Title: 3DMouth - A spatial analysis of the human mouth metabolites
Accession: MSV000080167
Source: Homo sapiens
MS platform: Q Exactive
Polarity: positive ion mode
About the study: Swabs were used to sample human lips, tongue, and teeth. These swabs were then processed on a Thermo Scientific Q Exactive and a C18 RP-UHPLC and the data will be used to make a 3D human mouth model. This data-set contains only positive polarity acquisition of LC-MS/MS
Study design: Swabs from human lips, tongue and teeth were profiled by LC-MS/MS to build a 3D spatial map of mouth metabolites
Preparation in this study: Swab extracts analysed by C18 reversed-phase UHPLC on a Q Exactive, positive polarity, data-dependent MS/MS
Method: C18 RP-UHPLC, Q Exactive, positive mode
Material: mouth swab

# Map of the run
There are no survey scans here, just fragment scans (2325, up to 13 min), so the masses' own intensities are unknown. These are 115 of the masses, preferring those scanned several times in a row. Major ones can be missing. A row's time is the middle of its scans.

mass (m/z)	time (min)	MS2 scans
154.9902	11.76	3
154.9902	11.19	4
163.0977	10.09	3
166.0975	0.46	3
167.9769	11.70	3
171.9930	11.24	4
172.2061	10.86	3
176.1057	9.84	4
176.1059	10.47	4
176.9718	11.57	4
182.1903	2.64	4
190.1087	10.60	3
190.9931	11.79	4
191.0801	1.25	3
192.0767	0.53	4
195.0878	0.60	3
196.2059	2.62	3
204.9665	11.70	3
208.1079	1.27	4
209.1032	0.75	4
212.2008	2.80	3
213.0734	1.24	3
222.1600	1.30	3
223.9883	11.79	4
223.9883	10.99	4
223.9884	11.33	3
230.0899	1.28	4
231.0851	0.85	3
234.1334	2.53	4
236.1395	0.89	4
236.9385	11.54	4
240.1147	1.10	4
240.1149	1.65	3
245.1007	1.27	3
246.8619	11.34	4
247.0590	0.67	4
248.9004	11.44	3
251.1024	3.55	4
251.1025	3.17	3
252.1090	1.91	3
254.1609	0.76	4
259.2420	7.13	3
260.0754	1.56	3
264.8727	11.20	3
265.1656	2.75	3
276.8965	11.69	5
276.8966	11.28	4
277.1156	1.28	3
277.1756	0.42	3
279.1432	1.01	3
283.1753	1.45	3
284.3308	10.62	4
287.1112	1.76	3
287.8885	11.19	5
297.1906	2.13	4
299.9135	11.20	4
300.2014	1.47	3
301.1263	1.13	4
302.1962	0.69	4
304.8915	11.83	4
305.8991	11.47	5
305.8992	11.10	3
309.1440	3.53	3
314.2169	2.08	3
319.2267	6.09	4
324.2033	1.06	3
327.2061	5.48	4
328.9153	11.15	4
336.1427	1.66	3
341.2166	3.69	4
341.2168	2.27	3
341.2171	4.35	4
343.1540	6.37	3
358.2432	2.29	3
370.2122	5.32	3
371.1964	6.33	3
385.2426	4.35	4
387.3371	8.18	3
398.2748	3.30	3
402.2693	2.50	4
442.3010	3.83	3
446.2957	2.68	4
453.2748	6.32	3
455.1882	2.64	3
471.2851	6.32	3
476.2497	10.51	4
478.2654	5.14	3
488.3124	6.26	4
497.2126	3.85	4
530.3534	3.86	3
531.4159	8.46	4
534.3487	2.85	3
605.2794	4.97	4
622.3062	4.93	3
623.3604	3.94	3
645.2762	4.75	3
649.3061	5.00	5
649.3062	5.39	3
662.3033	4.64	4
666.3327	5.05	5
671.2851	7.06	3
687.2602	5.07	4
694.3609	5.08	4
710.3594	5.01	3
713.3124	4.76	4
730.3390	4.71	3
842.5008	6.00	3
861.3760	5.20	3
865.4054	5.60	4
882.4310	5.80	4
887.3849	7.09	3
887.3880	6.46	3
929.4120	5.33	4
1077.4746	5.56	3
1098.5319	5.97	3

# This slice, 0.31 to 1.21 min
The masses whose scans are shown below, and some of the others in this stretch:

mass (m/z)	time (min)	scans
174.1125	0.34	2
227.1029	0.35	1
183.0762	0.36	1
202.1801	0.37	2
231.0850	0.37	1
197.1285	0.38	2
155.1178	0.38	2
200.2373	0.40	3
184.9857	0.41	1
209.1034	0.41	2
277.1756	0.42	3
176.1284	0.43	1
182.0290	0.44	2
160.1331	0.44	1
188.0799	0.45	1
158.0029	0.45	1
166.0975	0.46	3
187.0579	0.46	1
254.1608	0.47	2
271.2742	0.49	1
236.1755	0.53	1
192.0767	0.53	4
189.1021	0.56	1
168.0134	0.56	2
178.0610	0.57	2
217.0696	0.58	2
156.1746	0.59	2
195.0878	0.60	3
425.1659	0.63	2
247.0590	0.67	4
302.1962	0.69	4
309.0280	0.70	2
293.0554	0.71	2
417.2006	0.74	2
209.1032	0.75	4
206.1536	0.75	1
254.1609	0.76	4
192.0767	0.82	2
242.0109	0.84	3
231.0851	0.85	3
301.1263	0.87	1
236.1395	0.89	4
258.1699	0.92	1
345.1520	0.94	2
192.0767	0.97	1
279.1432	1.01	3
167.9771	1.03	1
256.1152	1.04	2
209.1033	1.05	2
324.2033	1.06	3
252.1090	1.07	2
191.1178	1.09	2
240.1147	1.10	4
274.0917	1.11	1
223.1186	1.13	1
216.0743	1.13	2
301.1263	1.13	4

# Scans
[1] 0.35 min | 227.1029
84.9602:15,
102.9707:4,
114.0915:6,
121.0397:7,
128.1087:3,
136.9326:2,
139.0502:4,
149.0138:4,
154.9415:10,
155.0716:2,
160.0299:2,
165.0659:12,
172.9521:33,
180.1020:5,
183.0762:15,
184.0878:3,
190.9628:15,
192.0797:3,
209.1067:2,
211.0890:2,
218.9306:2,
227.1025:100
Composition C10H15N2O4+; not identified further. A better scan would help confirm this.

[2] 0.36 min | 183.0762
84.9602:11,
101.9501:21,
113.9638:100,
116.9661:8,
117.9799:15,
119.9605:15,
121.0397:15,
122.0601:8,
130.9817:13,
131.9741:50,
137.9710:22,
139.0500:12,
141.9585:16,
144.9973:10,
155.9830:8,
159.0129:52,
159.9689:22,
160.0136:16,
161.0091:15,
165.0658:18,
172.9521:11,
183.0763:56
Ion formula probably C8H11N2O3+. Some main peaks are unassigned, so the spectrum may be mixed.

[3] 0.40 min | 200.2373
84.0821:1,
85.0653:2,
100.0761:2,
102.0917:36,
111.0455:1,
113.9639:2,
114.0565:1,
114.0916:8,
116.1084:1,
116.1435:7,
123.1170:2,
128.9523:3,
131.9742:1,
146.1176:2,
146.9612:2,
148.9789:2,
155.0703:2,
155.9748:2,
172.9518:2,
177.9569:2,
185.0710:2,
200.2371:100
Ion formula probably C13H30N+. A better scan would help confirm this.

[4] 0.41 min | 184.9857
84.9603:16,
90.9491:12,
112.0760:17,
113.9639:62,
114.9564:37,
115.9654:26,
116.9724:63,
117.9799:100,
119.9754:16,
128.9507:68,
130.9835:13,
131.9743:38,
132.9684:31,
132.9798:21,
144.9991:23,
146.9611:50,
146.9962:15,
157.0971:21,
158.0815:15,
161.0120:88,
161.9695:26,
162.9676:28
Likely inorganic or metal-containing ion.

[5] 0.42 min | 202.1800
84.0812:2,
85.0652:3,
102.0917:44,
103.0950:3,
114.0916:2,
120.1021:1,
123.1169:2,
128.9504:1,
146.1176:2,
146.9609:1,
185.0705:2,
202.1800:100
Tentatively 4-Hydroxy-1-(2-hydroxyethyl)-2,2,6,6-tetramethylpiperidine, CC1(C)CC(O)CC(C)(C)N1CCO (C11H23NO2, [M+H]+).
Peak assignments:
- 202.1800 precursor
- 146.1176 C7H16NO2+
- 123.1169 C9H15+
- 114.0916 C6H12NO+
- 102.0917 C5H12NO+
- 85.0652 C5H9O+
Candidates for C11H23NO2 [M+H]+, with the chance of each:
- 4-Hydroxy-1-(2-hydroxyethyl)-2,2,6,6-tetramethylpiperidine, CC1(C)CC(O)CC(C)(C)N1CCO: 69%
- 1-(2-hydroxyethyl)-2,2,5,6-tetramethylpiperidin-4-ol, CC1C(O)CC(C)(C)N(CCO)C1C: 3%
- something else: 28%

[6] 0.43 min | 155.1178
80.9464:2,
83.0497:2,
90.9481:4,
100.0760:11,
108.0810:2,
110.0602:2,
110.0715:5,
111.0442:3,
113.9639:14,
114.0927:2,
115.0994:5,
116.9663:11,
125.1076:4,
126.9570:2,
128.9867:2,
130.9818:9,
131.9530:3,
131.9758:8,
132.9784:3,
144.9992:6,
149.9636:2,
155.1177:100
Likely formula C8H14N2O ([M+H]+, ion C8H15N2O+).

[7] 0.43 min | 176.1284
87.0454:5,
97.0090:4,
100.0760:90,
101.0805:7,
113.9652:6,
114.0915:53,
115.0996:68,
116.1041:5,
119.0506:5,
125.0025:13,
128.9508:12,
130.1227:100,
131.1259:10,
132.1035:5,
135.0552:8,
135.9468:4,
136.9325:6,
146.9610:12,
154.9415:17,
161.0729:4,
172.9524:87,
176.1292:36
Likely formula C8H17NO3 ([M+H]+, ion C8H18NO3+).
Peak assignments:
- 176.1292 precursor
- 130.1227 C7H16NO+
- 114.0915 C6H12NO+
- 100.0760 C5H10NO+

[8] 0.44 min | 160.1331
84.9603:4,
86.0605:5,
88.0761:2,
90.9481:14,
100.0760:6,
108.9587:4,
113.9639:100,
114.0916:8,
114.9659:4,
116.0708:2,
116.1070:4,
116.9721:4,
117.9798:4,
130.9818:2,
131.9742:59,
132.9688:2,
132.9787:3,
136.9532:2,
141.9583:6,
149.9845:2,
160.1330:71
Ion formula probably C8H18NO2+. A better scan would help confirm this. Some main peaks are unassigned, so the spectrum may be mixed.

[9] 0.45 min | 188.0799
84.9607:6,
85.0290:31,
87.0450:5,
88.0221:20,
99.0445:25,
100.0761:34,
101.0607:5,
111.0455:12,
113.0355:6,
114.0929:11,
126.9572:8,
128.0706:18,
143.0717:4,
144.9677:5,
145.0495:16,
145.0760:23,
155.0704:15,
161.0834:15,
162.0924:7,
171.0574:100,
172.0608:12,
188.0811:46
Ion formula probably C8H11N3NaO+. Another ion of the same compound would help confirm this. Some main peaks are unassigned, so the spectrum may be mixed.

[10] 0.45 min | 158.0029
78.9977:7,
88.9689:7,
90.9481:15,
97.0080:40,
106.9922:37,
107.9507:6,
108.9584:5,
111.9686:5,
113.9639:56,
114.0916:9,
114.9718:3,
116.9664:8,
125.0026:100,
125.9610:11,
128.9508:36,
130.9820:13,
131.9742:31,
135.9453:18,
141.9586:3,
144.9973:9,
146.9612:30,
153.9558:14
Likely inorganic or metal-containing ion.

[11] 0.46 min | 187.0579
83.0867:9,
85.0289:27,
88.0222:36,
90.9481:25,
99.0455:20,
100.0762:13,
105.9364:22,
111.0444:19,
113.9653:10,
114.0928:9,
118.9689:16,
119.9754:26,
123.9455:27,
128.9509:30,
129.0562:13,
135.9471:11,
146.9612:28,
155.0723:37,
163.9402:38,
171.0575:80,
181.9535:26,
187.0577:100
Ion formula probably C6H12NaO5+. A better scan would help confirm this. Some main peaks are unassigned, so the spectrum may be mixed.

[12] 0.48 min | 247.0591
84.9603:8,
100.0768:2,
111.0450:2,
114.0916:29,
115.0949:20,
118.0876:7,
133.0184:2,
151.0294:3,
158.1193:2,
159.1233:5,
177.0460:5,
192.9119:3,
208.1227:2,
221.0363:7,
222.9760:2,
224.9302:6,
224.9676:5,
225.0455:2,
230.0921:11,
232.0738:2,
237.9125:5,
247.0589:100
Ion formula probably C9H12KN4O2+. Another ion of the same compound would help confirm this.

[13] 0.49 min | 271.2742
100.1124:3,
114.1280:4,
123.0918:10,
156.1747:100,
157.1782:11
Likely formula C16H34N2O ([M+H]+, ion C16H35N2O+). Class: Carboxylic acids and derivatives.
Peak assignments:
- 156.1747 C10H22N+
- 114.1280 C7H16N+

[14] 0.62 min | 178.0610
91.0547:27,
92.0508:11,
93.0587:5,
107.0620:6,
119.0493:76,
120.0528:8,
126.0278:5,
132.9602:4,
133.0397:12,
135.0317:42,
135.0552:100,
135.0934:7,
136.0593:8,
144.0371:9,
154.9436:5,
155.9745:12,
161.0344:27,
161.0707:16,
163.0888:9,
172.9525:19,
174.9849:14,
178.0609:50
Composition C8H8N3O2+; not identified further.
Peak assignments:
- 178.0609 precursor
- 161.0344 C8H5N2O2+
- 135.0552 C7H7N2O+
- 135.0317 C7H5NO2+•
- 133.0397 C7H5N2O+
- 91.0547 C7H7+

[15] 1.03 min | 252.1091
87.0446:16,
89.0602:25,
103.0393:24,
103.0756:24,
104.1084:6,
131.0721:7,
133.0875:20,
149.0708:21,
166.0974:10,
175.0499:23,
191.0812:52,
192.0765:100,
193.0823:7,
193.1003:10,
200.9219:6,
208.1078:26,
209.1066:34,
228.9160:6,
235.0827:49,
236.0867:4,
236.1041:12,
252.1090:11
Likely formula C10H13N5O3 ([M+H]+, ion C10H14N5O3+).
Peak assignments:
- 252.1090 precursor
- 235.0827 C10H11N4O3+
- 192.0765 C9H10N3O2+
- 175.0499 C9H7N2O2+
- 166.0974 C8H12N3O+
- 149.0708 C8H9N2O+
- 103.0756 C5H11O2+
- 103.0393 C4H7O3+
- 89.0602 C4H9O2+
- 87.0446 C4H7O2+

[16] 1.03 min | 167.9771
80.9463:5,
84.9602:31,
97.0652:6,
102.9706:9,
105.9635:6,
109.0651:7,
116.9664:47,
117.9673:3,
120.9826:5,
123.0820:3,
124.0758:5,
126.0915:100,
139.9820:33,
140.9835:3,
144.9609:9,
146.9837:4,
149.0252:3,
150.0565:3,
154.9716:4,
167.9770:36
Likely inorganic or metal-containing ion.

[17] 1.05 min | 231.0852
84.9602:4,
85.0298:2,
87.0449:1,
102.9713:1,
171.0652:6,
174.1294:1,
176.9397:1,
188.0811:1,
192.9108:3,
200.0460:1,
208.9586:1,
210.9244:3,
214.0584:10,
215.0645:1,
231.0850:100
Ion formula probably C9H12N4NaO2+. A better scan would help confirm this.

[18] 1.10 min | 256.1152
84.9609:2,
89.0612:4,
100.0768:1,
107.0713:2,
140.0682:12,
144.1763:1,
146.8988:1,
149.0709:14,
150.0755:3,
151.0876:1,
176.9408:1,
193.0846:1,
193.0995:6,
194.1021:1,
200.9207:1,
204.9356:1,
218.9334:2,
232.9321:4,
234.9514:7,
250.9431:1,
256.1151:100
Composition C10H19NNaO5+; not identified further. A better scan would help confirm this.

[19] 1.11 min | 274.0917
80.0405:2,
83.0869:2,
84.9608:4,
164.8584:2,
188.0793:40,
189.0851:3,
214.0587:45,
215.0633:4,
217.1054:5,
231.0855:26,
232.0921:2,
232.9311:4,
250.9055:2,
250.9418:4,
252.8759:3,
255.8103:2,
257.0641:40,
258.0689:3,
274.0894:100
Elutes with scan 15, and together they fit one molecule, C10H13N5O3, as [M+H]+ there and [M+Na]+ here. The ion is then C10H13N5NaO3+.
Peak assignments:
- 274.0894 precursor
- 257.0641 C10H10N4NaO3+
- 231.0855 C9H12N4NaO2+
- 214.0587 C9H9N3NaO2+
- 188.0793 C8H11N3NaO+

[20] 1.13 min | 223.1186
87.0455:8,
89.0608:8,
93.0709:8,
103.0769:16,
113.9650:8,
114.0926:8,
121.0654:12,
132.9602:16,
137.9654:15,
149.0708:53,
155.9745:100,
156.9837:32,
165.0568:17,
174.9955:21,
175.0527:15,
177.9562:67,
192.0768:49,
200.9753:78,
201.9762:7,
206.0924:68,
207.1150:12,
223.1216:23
Composition C9H19O6+; not identified further. A better scan would help confirm this. Some main peaks are unassigned, so the spectrum may be mixed.

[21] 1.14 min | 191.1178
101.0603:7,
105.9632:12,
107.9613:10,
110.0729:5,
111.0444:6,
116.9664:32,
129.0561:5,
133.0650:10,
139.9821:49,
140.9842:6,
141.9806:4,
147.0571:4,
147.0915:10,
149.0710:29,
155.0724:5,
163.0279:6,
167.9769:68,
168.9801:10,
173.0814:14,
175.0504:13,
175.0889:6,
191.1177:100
Ion formula probably C11H15N2O+. A better scan would help confirm this. Some main peaks are unassigned, so the spectrum may be mixed.

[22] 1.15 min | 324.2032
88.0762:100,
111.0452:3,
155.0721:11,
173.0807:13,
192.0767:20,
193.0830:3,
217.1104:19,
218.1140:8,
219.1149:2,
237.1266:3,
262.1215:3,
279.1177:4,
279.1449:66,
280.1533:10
Mass differences fit C2H7N to 279.1449. Fragments with one fitting formula: 88.0762 C4H10NO+. No formula scored well. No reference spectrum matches.

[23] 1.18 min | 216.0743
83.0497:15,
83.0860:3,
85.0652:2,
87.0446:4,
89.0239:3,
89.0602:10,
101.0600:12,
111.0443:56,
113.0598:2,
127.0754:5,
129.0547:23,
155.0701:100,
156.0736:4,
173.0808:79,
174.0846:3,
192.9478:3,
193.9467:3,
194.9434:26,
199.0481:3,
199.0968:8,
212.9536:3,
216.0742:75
Ion formula probably C9H11N3NaO2+. Another ion of the same compound would help confirm this.

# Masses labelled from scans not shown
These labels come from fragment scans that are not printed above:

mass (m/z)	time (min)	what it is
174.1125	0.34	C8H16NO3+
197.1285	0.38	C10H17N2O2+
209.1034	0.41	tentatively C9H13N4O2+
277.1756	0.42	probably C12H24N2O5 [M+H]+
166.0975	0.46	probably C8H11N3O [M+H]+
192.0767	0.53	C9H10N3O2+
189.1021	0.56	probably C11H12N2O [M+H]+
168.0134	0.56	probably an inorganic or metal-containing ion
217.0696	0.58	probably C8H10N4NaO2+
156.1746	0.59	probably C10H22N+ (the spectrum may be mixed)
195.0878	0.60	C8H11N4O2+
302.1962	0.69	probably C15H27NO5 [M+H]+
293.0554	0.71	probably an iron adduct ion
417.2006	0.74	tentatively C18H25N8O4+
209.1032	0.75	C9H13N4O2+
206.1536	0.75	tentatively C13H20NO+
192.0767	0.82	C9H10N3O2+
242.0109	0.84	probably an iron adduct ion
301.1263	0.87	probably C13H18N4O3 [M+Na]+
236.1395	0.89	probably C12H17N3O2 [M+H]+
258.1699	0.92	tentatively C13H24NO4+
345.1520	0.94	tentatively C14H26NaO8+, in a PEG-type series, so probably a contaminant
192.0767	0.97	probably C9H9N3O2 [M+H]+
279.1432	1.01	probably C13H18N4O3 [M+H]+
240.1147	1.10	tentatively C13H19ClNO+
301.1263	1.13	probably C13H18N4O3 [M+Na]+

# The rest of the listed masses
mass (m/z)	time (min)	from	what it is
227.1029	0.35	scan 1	probably C10H15N2O4+
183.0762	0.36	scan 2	tentatively C8H11N2O3+ (the spectrum may be mixed)
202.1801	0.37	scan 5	tentatively 4-Hydroxy-1-(2-hydroxyethyl)-2,2,6,6-tetramethylpiperidine, C11H23NO2 [M+H]+, usually a lab contaminant
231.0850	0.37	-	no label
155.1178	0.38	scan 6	probably C8H14N2O [M+H]+
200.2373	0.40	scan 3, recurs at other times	tentatively C13H30N+ (perhaps background, or a peak's tail)
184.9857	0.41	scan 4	probably an inorganic or metal-containing ion
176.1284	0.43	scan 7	probably C8H17NO3 [M+H]+
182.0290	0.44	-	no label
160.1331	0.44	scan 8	tentatively C8H18NO2+ (the spectrum may be mixed)
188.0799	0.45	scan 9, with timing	probably [M+Na]+ of the molecule that gives 166.0975 (C8H11N3O)
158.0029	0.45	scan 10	probably an inorganic or metal-containing ion
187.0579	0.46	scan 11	tentatively C6H12NaO5+ (the spectrum may be mixed)
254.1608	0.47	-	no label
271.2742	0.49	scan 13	probably C16H34N2O [M+H]+
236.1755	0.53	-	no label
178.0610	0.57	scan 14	C8H8N3O2+
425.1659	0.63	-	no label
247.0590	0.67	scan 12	tentatively C9H12KN4O2+
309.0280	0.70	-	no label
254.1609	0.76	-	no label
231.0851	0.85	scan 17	tentatively C9H12N4NaO2+
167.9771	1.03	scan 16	probably an inorganic or metal-containing ion
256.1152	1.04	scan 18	probably C10H19NNaO5+
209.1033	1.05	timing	probably [M+NH4]+ of the molecule that gives 192.0767 (C9H9N3O2)
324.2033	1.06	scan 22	no label
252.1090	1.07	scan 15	probably C10H13N5O3 [M+H]+
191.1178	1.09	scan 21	tentatively C11H15N2O+ (the spectrum may be mixed)
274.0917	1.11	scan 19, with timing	probably [M+Na]+ of the molecule that gives 252.1090 (C10H13N5O3)
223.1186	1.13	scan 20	probably C9H19O6+ (the spectrum may be mixed)
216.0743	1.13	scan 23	tentatively C9H11N3NaO2+

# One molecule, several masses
- At 0.46 min, 2 masses probably come from one molecule, C8H11N3O: 166.0975 [M+H]+ and 188.0799 [M+Na]+.
- At 0.97 min, 2 masses probably come from one molecule, C9H9N3O2: 192.0767 [M+H]+ and 209.1033 [M+NH4]+.
- At 1.07 min, 2 masses probably come from one molecule, C10H13N5O3: 252.1090 [M+H]+ and 274.0917 [M+Na]+.